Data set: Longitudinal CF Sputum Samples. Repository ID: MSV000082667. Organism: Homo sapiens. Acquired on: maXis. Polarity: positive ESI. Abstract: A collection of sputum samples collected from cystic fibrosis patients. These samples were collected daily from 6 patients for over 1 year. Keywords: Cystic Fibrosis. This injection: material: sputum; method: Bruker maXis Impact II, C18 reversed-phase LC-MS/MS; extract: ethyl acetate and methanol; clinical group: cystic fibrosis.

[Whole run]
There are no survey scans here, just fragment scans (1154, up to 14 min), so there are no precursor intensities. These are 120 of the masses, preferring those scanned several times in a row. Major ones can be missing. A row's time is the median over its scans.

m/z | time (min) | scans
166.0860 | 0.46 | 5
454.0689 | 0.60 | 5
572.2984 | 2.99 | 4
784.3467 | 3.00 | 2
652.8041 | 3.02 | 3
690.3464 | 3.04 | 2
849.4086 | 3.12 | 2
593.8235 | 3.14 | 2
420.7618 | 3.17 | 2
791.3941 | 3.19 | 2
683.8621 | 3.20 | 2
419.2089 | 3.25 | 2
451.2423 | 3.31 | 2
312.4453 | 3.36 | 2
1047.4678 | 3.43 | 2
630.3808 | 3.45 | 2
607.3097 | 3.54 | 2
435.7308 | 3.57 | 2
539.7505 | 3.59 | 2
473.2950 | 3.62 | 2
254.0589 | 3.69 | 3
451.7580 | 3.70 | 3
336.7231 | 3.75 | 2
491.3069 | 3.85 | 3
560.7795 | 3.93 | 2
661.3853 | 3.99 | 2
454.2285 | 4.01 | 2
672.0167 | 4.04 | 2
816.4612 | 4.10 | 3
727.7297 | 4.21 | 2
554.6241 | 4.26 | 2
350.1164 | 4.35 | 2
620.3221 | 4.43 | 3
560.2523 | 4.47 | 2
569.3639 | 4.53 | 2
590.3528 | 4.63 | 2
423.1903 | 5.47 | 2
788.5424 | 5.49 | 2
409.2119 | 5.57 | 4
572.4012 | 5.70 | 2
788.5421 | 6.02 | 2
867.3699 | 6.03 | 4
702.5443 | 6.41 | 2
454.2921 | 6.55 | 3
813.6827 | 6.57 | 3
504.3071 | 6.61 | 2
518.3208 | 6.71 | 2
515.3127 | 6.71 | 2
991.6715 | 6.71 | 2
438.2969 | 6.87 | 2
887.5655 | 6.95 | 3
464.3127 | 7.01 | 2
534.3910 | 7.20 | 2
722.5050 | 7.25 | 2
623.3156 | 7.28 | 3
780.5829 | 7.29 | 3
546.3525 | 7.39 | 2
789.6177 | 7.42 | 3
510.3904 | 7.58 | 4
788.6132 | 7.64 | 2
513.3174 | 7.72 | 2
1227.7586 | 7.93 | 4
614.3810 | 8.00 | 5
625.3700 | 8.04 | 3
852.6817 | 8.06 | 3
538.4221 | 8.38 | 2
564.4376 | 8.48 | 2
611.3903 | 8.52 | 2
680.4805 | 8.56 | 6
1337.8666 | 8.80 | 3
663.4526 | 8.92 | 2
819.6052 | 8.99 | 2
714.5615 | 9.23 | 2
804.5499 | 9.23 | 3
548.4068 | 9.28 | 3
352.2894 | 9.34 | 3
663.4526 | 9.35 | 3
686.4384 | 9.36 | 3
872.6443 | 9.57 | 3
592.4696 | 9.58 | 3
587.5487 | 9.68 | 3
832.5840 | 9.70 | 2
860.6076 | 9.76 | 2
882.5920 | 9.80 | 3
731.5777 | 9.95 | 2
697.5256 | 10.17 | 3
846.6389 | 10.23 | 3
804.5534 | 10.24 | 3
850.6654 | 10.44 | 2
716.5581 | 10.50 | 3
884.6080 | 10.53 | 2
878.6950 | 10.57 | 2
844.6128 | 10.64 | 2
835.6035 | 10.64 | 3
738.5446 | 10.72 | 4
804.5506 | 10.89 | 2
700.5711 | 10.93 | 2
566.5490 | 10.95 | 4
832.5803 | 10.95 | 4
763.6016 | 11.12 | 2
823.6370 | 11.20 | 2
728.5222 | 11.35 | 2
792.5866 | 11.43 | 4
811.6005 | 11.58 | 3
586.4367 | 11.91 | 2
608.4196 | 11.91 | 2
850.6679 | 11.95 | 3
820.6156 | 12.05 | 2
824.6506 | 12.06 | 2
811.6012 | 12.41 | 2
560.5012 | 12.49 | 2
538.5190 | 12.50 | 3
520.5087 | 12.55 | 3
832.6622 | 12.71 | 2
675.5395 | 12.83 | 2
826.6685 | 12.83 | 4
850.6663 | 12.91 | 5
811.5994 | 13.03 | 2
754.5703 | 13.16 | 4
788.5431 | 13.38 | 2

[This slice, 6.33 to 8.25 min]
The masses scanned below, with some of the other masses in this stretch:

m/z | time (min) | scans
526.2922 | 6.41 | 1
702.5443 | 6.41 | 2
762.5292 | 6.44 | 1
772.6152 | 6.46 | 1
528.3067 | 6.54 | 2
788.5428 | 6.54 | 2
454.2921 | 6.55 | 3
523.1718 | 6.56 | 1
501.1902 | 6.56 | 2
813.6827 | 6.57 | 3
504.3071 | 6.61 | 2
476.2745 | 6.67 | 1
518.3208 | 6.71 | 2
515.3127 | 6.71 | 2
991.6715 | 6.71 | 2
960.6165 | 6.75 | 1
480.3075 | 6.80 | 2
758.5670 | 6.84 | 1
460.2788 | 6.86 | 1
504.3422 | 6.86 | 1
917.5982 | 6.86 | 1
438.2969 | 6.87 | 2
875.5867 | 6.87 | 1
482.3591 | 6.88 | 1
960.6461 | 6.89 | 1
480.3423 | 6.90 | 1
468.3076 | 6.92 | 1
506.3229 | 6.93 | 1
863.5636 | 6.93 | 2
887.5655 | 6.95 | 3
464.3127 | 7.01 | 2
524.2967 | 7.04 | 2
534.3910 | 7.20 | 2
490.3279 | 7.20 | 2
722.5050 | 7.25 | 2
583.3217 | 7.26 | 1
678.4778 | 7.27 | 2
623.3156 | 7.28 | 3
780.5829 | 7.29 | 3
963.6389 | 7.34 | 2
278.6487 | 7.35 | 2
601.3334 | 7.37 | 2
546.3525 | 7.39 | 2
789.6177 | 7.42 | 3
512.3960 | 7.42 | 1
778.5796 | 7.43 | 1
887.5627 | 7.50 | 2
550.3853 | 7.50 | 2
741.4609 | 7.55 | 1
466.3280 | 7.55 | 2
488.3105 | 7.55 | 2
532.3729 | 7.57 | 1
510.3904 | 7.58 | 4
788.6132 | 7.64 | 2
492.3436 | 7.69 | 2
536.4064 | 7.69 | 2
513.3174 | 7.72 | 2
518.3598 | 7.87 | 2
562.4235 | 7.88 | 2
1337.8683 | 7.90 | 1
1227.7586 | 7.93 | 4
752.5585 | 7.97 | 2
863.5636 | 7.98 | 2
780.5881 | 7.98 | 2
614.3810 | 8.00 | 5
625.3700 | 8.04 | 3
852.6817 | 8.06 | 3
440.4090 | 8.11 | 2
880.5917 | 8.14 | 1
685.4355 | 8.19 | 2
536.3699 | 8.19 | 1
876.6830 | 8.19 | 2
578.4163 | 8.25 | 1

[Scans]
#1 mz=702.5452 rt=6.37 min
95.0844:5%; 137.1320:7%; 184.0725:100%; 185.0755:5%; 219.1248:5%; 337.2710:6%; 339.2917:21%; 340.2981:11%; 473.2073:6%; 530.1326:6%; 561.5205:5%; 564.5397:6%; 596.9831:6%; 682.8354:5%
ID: Tentative composition C39H77NO7P+. Likely class: Glycerophospholipids.
Assigned peaks: 561.5205 C37H69O3+ | 340.2981 C24H38N+ | 339.2917 C24H37N+• | 337.2710 C21H37O3+ | 137.1320 C10H17+ | 95.0844 C7H11+

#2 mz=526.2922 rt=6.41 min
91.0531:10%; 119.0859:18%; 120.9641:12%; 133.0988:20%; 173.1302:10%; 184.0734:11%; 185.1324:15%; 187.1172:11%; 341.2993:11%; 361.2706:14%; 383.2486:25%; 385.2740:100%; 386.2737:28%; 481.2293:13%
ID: Tentative composition C27H45NO7P+.
Assigned peaks: 385.2740 C25H37O3+ | 361.2706 C23H37O3+ | 185.1324 C14H17+ | 119.0859 C9H11+ | 91.0531 C7H7+

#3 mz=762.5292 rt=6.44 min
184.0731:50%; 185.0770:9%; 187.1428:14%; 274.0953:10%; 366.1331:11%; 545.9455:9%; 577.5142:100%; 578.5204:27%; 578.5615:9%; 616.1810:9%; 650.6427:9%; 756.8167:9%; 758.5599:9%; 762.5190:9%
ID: PS 34:1, C40H76NO10P, [M+H]+; phosphatidylserine by its class-specific fragments.
Assigned peaks: 762.5190 precursor | 577.5142 C37H69O4+

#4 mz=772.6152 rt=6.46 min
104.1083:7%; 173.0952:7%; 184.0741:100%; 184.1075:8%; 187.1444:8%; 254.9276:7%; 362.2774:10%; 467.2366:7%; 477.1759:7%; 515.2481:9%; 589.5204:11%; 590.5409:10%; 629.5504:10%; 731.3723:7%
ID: Probably PC O-36:2, C44H86NO7P, as [M+H]+. A better scan would help confirm this.
Assigned peaks: 629.5504 C41H73O4+ | 173.0952 C12H13O+

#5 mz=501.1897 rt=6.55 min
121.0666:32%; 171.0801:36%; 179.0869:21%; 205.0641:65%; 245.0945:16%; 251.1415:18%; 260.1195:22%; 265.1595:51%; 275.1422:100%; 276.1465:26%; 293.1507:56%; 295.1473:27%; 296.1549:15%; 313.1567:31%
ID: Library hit: Fluticasone propionate; C25H31F3O5S; [M+H]+; C(C)C(=O)OC1(C(=O)SCF)C(C)CC2C3CC(F)C4=CC(=O)C=CC4(C)C3(F)C(O)CC21C. Belongs to Lipids and lipid-like molecules / Steroids and steroid derivatives.
Assigned peaks: 313.1567 C23H21O+ | 293.1507 C18H20F3+ | 251.1415 C18H19O+ | 245.0945 C18H13O+ | 121.0666 C5H10FO2+

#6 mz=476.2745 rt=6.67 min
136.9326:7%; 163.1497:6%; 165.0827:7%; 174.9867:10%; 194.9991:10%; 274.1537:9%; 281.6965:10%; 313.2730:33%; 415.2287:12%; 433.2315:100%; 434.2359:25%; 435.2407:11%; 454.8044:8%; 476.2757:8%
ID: Tentatively the lipid LPE 16:0 (C21H44NO7P, [M+Na]+).
Assigned peaks: 476.2757 precursor | 433.2315 C19H39NaO7P+ | 313.2730 C19H37O3+ | 274.1537 C11H26NNaO3P+

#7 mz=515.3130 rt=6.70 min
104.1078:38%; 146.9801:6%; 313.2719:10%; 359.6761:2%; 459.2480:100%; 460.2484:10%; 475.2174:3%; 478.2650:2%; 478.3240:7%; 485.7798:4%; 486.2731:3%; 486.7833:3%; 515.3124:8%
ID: Losses from the precursor: C4H8 to 459.2480. Low-mass fragments fit 104.1078 C5H14NO+. Often a marker: 104.1078 (choline); isomers are possible. No formula scored well. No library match.

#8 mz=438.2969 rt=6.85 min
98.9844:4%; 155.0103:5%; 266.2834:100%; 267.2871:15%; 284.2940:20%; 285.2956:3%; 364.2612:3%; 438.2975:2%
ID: C21H44NO6P, seen as [M+H]+: LPE O-16:1.
Assigned peaks: 438.2975 precursor | 364.2612 C18H39NO4P+ | 284.2940 C18H38NO+ | 266.2834 C18H36N+ | 155.0103 C3H8O5P+ | 98.9844 H4O4P+

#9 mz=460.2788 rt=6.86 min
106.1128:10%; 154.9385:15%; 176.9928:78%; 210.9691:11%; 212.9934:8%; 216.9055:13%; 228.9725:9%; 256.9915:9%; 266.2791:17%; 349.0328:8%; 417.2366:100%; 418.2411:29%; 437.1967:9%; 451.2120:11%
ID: Appears at about the same time as scan 8, and together they fit one molecule, C21H44NO6P, as [M+H]+ there and [M+Na]+ here. Tentatively the lipid LPE O-16:1 (C21H44NO6P, [M+Na]+).
Assigned peaks: 417.2366 C19H39NaO6P+ | 176.9928 C3H7NaO5P+

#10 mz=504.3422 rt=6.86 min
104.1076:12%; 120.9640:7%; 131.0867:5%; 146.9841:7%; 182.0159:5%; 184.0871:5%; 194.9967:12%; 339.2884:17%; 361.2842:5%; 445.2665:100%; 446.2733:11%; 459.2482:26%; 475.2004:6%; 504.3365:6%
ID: Tentatively the lipid LPC O-16:0 (C24H52NO6P, [M+Na]+).
Assigned peaks: 504.3365 precursor | 445.2665 C21H43NaO6P+ | 361.2842 C20H42O3P+ | 146.9841 C4H4O4P+ | 104.1076 C5H14NO+

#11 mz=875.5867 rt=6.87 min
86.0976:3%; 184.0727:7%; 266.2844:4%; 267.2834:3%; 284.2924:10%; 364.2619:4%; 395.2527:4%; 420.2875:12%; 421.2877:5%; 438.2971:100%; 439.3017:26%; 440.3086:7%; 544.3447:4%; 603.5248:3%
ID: Comes out with scan 8, and together they fit one molecule, C21H44NO6P, as [M+H]+ there and [2M+H]+ here. The ion is then C42H89N2O12P2+.
Assigned peaks: 284.2924 C18H38NO+ | 266.2844 C18H36N+

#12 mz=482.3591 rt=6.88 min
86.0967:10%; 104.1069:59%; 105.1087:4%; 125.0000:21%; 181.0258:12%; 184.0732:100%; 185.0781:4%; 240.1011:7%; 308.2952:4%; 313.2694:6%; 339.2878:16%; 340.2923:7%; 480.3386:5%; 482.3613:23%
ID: Appears at about the same time as scan 10, and together they fit one molecule, C24H52NO6P, as [M+Na]+ there and [M+H]+ here. Level 3: C24H52NO6P | [M+H]+ | LPC O-16:0 or isomer.
Assigned peaks: 482.3613 precursor | 125.0000 C2H6O4P+ | 104.1069 C5H14NO+ | 86.0967 C5H12N+

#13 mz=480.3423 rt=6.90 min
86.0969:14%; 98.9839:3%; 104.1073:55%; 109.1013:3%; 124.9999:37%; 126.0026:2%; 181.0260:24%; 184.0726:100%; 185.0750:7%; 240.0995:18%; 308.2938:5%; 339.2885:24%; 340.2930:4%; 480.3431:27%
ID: Composition C24H51NO6P+; not identified further. Likely class: Glycerophospholipids.
Assigned peaks: 480.3431 precursor | 339.2885 C21H39O3+ | 308.2938 C20H38NO+ | 240.0995 C8H19NO5P+ | 181.0260 C5H10O5P+ | 124.9999 C2H6O4P+ | 104.1073 C5H14NO+ | 86.0969 C5H12N+

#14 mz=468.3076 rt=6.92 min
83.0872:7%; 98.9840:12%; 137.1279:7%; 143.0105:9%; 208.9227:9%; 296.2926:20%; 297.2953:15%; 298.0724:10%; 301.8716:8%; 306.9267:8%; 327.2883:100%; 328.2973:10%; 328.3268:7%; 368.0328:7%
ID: LPE 17:0, C22H46NO7P, [M+H]+; lysophosphatidylethanolamine by its class-specific fragments. Branching and the place of the chain on the backbone are not determined.
Assigned peaks: 327.2883 C20H39O3+ | 296.2926 C19H38NO+ | 143.0105 C2H8O5P+ | 98.9840 H4O4P+

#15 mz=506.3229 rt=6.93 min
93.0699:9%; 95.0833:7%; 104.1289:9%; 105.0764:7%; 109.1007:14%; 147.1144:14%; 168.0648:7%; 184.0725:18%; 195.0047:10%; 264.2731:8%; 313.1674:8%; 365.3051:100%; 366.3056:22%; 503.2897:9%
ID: Composition C25H49NO7P+; not identified further. Likely class: Glycerophospholipids.
Assigned peaks: 365.3051 C23H41O3+ | 195.0047 C5H8O6P+ | 168.0648 C8H10NO3+ | 109.1007 C8H13+ | 93.0699 C7H9+

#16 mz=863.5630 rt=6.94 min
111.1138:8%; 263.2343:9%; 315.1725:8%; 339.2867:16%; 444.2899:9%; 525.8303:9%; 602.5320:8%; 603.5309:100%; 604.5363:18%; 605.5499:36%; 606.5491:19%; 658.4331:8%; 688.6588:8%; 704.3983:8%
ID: Probably PI 36:2, C45H83O13P, as [M+H]+.
Assigned peaks: 605.5499 C39H73O4+ | 603.5309 C39H71O4+ | 339.2867 C21H39O3+

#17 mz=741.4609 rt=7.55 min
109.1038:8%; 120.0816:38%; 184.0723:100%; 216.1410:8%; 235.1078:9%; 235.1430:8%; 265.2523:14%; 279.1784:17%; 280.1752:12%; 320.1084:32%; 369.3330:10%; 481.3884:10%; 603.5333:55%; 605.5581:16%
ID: Low-mass fragments fit 120.0816 C8H10N+. Often a marker: 120.0816 (phenylalanine immonium); isomers are possible. No formula scored well. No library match.

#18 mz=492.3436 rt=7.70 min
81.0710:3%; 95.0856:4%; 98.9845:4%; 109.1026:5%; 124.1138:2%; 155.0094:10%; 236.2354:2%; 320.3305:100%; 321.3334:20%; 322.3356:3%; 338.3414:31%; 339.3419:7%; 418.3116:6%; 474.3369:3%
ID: Probably LPE O-20:2, C25H50NO6P, as [M+H]+.
Assigned peaks: 338.3414 C22H44NO+ | 320.3305 C22H42N+ | 155.0094 C3H8O5P+

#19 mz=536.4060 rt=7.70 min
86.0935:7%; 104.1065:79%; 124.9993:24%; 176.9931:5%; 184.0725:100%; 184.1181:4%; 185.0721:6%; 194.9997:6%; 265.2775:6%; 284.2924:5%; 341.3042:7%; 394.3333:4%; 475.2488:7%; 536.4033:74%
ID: Tentatively the lipid LPC O-20:1 (C28H58NO6P, [M+H]+).
Assigned peaks: 536.4033 precursor | 341.3042 C21H41O3+ | 284.2924 C18H38NO+ | 176.9931 C5H6O5P+ | 124.9993 C2H6O4P+ | 104.1065 C5H14NO+

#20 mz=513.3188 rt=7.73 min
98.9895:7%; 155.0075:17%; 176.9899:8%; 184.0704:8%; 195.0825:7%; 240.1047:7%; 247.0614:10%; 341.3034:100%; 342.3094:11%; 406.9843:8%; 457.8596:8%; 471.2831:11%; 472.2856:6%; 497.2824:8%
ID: Tentatively the lipid LPG 18:0 (C24H49O9P, [M+H]+).
Assigned peaks: 341.3034 C21H41O3+

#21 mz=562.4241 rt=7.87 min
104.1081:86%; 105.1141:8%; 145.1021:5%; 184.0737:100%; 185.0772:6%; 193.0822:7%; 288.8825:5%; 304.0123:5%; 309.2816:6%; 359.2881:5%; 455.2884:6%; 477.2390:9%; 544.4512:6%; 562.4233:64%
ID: Tentatively the lipid LPC O-22:2 (C30H60NO6P, [M+H]+).

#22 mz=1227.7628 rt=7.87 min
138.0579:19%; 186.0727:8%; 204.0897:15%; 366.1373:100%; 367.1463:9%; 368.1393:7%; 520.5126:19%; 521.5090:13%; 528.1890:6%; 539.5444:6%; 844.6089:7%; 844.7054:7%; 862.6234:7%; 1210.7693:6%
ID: Likely formula C60H110N2O23 ([M+H]+, ion C60H111N2O23+). A better scan would help confirm this.
Ranked candidates for C60H110N2O23 [M+H]+: Gb4Cer d18:1/16:0, CCCCCCCCCCCCCC=CC(O)C(COC1OC(CO)C(OC2OC(CO)C(OC3OC(CO)C(O)C(OC4OC(CO)C(O)C(O)C4NC(C)=O)C3O)C(O)C2O)C(O)C1O)NC(=O)CCCCCCCCCCCCCCC (0.06) | GA1 d18:1/16:0, CCCCCCCCCCCCCC=CC(O)C(COC1OC(CO)C(OC2OC(CO)C(OC3OC(CO)C(O)C(OC4OC(CO)C(O)C(O)C4O)C3NC(C)=O)C(O)C2O)C(O)C1O)NC(=O)CCCCCCCCCCCCCCC (0.06) | GA1 d20:1/14:0, CCCCCCCCCCCCCCCC=CC(O)C(COC1OC(CO)C(OC2OC(CO)C(OC3OC(CO)C(O)C(OC4OC(CO)C(O)C(O)C4O)C3NC(C)=O)C(O)C2O)C(O)C1O)NC(=O)CCCCCCCCCCCCC (0.04) | GA1 d18:0/28:5, CCCCCCC=CCCCCCCCC(=O)NC(COC1OC(CO)C(OC2OC(CO)C(OC3OC(CO)C(O)C(OC4OC(CO)C(O)C(O)C4O)C3NC(C)=O)C(O)C2O)C(O)C1O)C(O)CCCCCCCCCCCCCCC (0.04) | GA1 d20:0/14:1, CCCCC=CCCCCCCCC(=O)NC(COC1OC(CO)C(OC2OC(CO)C(OC3OC(CO)C(O)C(OC4OC(CO)C(O)C(O)C4O)C3NC(C)=O)C(O)C2O)C(O)C1O)C(O)CCCCCCCCCCCCCCCCC (0.04) | something else (0.76)
Assigned peaks: 862.6234 C46H88NO13+ | 844.7054 C52H94NO7+ | 844.6089 C46H86NO12+ | 367.1463 C29H19+ | 366.1373 C14H24NO10+ | 204.0897 C11H12N2O2+•

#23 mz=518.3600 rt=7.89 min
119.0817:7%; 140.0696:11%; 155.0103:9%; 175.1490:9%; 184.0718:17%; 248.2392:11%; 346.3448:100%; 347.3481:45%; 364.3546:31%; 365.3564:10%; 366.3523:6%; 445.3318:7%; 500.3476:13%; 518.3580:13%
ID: Likely formula C27H52NO6P ([M+H]+, ion C27H53NO6P+).
Assigned peaks: 518.3580 precursor | 500.3476 C27H51NO5P+ | 364.3546 C24H46NO+ | 346.3448 C24H44N+ | 155.0103 C3H8O5P+ | 140.0696 C7H10NO2+

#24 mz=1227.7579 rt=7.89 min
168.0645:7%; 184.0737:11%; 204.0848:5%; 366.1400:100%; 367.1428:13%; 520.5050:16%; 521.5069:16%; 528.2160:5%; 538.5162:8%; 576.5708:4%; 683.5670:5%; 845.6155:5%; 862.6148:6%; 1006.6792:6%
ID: Likely formula C60H110N2O23 ([M+H]+, ion C60H111N2O23+). Likely class: Sphingolipids.
Ranked candidates for C60H110N2O23 [M+H]+: Gb4Cer d18:1/16:0, CCCCCCCCCCCCCC=CC(O)C(COC1OC(CO)C(OC2OC(CO)C(OC3OC(CO)C(O)C(OC4OC(CO)C(O)C(O)C4NC(C)=O)C3O)C(O)C2O)C(O)C1O)NC(=O)CCCCCCCCCCCCCCC (0.14) | GA1 d18:1/16:0, CCCCCCCCCCCCCC=CC(O)C(COC1OC(CO)C(OC2OC(CO)C(OC3OC(CO)C(O)C(OC4OC(CO)C(O)C(O)C4O)C3NC(C)=O)C(O)C2O)C(O)C1O)NC(=O)CCCCCCCCCCCCCCC (0.09) | GA1 d18:0/28:5, CCCCCCC=CCCCCCCCC(=O)NC(COC1OC(CO)C(OC2OC(CO)C(OC3OC(CO)C(O)C(OC4OC(CO)C(O)C(O)C4O)C3NC(C)=O)C(O)C2O)C(O)C1O)C(O)CCCCCCCCCCCCCCC (0.06) | GA1 d20:0/14:1, CCCCC=CCCCCCCCC(=O)NC(COC1OC(CO)C(OC2OC(CO)C(OC3OC(CO)C(O)C(OC4OC(CO)C(O)C(O)C4O)C3NC(C)=O)C(O)C2O)C(O)C1O)C(O)CCCCCCCCCCCCCCCCC (0.05) | GA1 d20:1/14:0, CCCCCCCCCCCCCCCC=CC(O)C(COC1OC(CO)C(OC2OC(CO)C(OC3OC(CO)C(O)C(OC4OC(CO)C(O)C(O)C4O)C3NC(C)=O)C(O)C2O)C(O)C1O)NC(=O)CCCCCCCCCCCCC (0.05) | something else (0.61)
Assigned peaks: 845.6155 C43H89O15+ | 366.1400 C14H24NO10+ | 204.0848 C8H14NO5+ | 168.0645 C8H10NO3+

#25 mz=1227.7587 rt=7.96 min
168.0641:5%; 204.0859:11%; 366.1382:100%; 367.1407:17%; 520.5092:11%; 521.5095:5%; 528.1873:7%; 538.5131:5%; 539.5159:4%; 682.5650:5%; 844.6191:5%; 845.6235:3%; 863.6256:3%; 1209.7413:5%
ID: Tentatively CCCCCCCCCCCCCC=CC(O)C(COC1OC(CO)C(OC2OC(CO)C(OC3OC(CO)C(O)C(O)C3NC(C)=O)C(OC3OC(CO)C(O)C(O)C3O)C2O)C(O)C1O)NC(=O)CCCCCCCCCCCCCCC or a related isomer (C60H110N2O23, [M+H]+).
Assigned peaks: 1209.7413 C60H109N2O22+ | 366.1382 C14H24NO10+ | 204.0859 C8H14NO5+ | 168.0641 C8H10NO3+

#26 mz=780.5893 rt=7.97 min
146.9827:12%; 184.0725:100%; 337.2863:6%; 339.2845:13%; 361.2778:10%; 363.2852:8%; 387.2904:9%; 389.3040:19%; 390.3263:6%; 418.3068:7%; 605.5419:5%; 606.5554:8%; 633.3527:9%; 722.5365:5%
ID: Tentative composition C45H83NO7P+.
Assigned peaks: 389.3040 C25H41O3+ | 387.2904 C25H39O3+ | 361.2778 C26H35N+•

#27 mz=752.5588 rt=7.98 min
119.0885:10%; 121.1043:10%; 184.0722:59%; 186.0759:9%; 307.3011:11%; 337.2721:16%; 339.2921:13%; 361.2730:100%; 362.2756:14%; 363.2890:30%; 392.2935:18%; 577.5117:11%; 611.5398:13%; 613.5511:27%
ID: Tentative composition C41H80NNaO7P+. Another ion of the same compound would help confirm this.
Assigned peaks: 613.5511 C39H74NaO3+ | 363.2890 C23H39O3+ | 339.2921 C24H37N+•

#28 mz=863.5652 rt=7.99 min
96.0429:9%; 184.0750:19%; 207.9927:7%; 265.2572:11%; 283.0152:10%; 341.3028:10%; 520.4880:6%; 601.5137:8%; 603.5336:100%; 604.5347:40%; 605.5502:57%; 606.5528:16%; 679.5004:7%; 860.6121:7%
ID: Likely formula C45H83O13P ([M+H]+, ion C45H84O13P+). Likely class: Glycerophospholipids.
Assigned peaks: 605.5502 C39H73O4+ | 603.5336 C39H71O4+ | 341.3028 C21H41O3+ | 283.0152 C15H8O4P+

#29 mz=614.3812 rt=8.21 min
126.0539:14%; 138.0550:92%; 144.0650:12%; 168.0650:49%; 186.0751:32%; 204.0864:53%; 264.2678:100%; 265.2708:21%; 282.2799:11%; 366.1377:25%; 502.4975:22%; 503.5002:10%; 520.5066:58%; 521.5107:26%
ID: Low-mass fragments fit 144.0650 C6H10NO3+, 138.0550 C7H8NO2+. No formula scored well. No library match.

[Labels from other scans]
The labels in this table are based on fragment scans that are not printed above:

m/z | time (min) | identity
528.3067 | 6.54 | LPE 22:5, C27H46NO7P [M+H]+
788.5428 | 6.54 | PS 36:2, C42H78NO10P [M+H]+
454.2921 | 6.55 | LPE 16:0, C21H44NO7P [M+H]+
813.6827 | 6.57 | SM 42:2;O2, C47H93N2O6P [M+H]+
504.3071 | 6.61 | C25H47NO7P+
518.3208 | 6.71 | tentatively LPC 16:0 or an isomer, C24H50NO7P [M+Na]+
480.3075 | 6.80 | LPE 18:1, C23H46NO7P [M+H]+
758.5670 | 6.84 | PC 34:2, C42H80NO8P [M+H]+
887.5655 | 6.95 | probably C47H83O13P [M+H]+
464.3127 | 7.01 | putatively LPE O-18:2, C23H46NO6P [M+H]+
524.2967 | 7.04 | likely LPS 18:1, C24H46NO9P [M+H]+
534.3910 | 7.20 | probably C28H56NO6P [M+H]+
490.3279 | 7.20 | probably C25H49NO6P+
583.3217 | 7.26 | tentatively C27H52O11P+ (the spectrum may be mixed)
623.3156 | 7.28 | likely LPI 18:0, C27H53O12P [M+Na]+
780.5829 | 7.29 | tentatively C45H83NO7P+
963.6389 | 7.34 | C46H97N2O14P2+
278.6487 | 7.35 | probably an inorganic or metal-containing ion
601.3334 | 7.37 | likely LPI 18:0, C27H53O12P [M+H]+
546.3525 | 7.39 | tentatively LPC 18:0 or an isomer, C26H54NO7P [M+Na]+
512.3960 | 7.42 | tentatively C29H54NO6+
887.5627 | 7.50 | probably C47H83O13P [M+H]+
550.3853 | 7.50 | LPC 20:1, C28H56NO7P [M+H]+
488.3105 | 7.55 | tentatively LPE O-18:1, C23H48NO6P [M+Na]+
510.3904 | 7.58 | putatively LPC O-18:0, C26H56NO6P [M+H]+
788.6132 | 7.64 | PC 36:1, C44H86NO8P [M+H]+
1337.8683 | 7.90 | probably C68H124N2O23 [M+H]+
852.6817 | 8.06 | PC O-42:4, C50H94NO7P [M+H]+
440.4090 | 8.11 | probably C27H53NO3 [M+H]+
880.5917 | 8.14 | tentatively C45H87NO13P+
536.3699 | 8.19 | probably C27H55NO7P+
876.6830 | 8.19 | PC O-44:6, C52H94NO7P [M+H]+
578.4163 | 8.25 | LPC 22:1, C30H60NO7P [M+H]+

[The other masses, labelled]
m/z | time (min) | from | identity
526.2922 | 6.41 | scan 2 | tentatively C27H45NO7P+
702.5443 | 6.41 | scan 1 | tentatively C39H77NO7P+
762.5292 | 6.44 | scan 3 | PS 34:1, C40H76NO10P [M+H]+
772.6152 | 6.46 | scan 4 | likely PC O-36:2, C44H86NO7P [M+H]+
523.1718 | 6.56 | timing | probably [M+Na]+ of the molecule that gives 501.1902 (putatively Fluticasone propionate)
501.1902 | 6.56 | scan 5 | putatively Fluticasone propionate, C25H31F3O5S [M+H]+
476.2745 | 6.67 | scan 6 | tentatively LPE 16:0, C21H44NO7P [M+Na]+
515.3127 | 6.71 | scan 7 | no label
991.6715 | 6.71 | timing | probably [2M+H]+ of the molecule that gives 518.3208 (tentatively LPC 16:0 or an isomer)
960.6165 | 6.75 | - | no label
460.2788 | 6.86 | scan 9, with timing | probably [M+Na]+ of the molecule that gives 438.2969 (putatively LPE O-16:1)
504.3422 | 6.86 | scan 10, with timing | probably [M+Na]+ of the molecule that gives 482.3591 (tentatively LPC O-16:0 or an isomer)
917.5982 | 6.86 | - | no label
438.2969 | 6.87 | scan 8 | putatively LPE O-16:1, C21H44NO6P [M+H]+
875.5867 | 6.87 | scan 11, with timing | probably [2M+H]+ of the molecule that gives 438.2969 (putatively LPE O-16:1)
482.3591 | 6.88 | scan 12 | tentatively LPC O-16:0 or an isomer, C24H52NO6P [M+H]+
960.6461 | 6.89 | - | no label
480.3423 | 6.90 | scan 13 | C24H51NO6P+
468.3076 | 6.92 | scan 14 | LPE 17:0, C22H46NO7P [M+H]+
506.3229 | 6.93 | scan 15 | C25H49NO7P+
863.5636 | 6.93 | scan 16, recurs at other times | likely PI 36:2, C45H83O13P [M+H]+ (perhaps background, or a peak's tail)
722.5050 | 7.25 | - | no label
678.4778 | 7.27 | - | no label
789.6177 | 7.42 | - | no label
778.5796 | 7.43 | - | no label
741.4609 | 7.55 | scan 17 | no label
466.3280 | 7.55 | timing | probably [M+H]+ of the molecule that gives 488.3105 (tentatively LPE O-18:1)
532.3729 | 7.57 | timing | probably [M+Na]+ of the molecule that gives 510.3904 (putatively LPC O-18:0)
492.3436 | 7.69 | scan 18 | likely LPE O-20:2, C25H50NO6P [M+H]+
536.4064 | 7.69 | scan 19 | tentatively LPC O-20:1, C28H58NO6P [M+H]+
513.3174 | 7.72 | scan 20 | tentatively LPG 18:0, C24H49O9P [M+H]+
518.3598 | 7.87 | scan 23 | probably C27H52NO6P [M+H]+
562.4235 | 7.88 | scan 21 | tentatively LPC O-22:2, C30H60NO6P [M+H]+
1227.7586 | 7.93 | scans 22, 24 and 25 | tentatively CCCCCCCCCCCCCC=CC(O)C(COC1OC(CO)C(OC2OC(CO)C(OC3OC(CO)C(O)C(O)C3NC(C)=O)C(OC3OC(CO)C(O)C(O)C3O)C2O)C(O)C1O)NC(=O)CCCCCCCCCCCCCCC or an isomer, C60H110N2O23 [M+H]+
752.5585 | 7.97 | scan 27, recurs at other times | tentatively C41H80NNaO7P+ (perhaps background, or a peak's tail)
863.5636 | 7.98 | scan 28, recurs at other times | probably C45H83O13P [M+H]+ (perhaps background, or a peak's tail)
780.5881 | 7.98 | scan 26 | tentatively C45H83NO7P+
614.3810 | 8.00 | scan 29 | no label
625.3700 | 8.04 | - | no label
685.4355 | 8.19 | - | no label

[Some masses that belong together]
- At 6.56 min, 2 masses probably come from one molecule, putatively Fluticasone propionate (C25H31F3O5S): 501.1902 [M+H]+ and 523.1718 [M+Na]+.
- At 6.71 min, 2 masses probably come from one molecule, tentatively LPC 16:0 or an isomer (C24H50NO7P): 518.3208 [M+Na]+ and 991.6715 [2M+H]+.
- At 6.87 min, 3 masses probably come from one molecule, putatively LPE O-16:1 (C21H44NO6P): 438.2969 [M+H]+, 460.2788 [M+Na]+ and 875.5867 [2M+H]+.
- At 6.88 min, 2 masses probably come from one molecule, tentatively LPC O-16:0 or an isomer (C24H52NO6P): 482.3591 [M+H]+ and 504.3422 [M+Na]+.
- At 7.55 min, 2 masses probably come from one molecule, tentatively LPE O-18:1 (C23H48NO6P): 488.3105 [M+Na]+ and 466.3280 [M+H]+.
- At 7.58 min, 2 masses probably come from one molecule, putatively LPC O-18:0 (C26H56NO6P): 510.3904 [M+H]+ and 532.3729 [M+Na]+.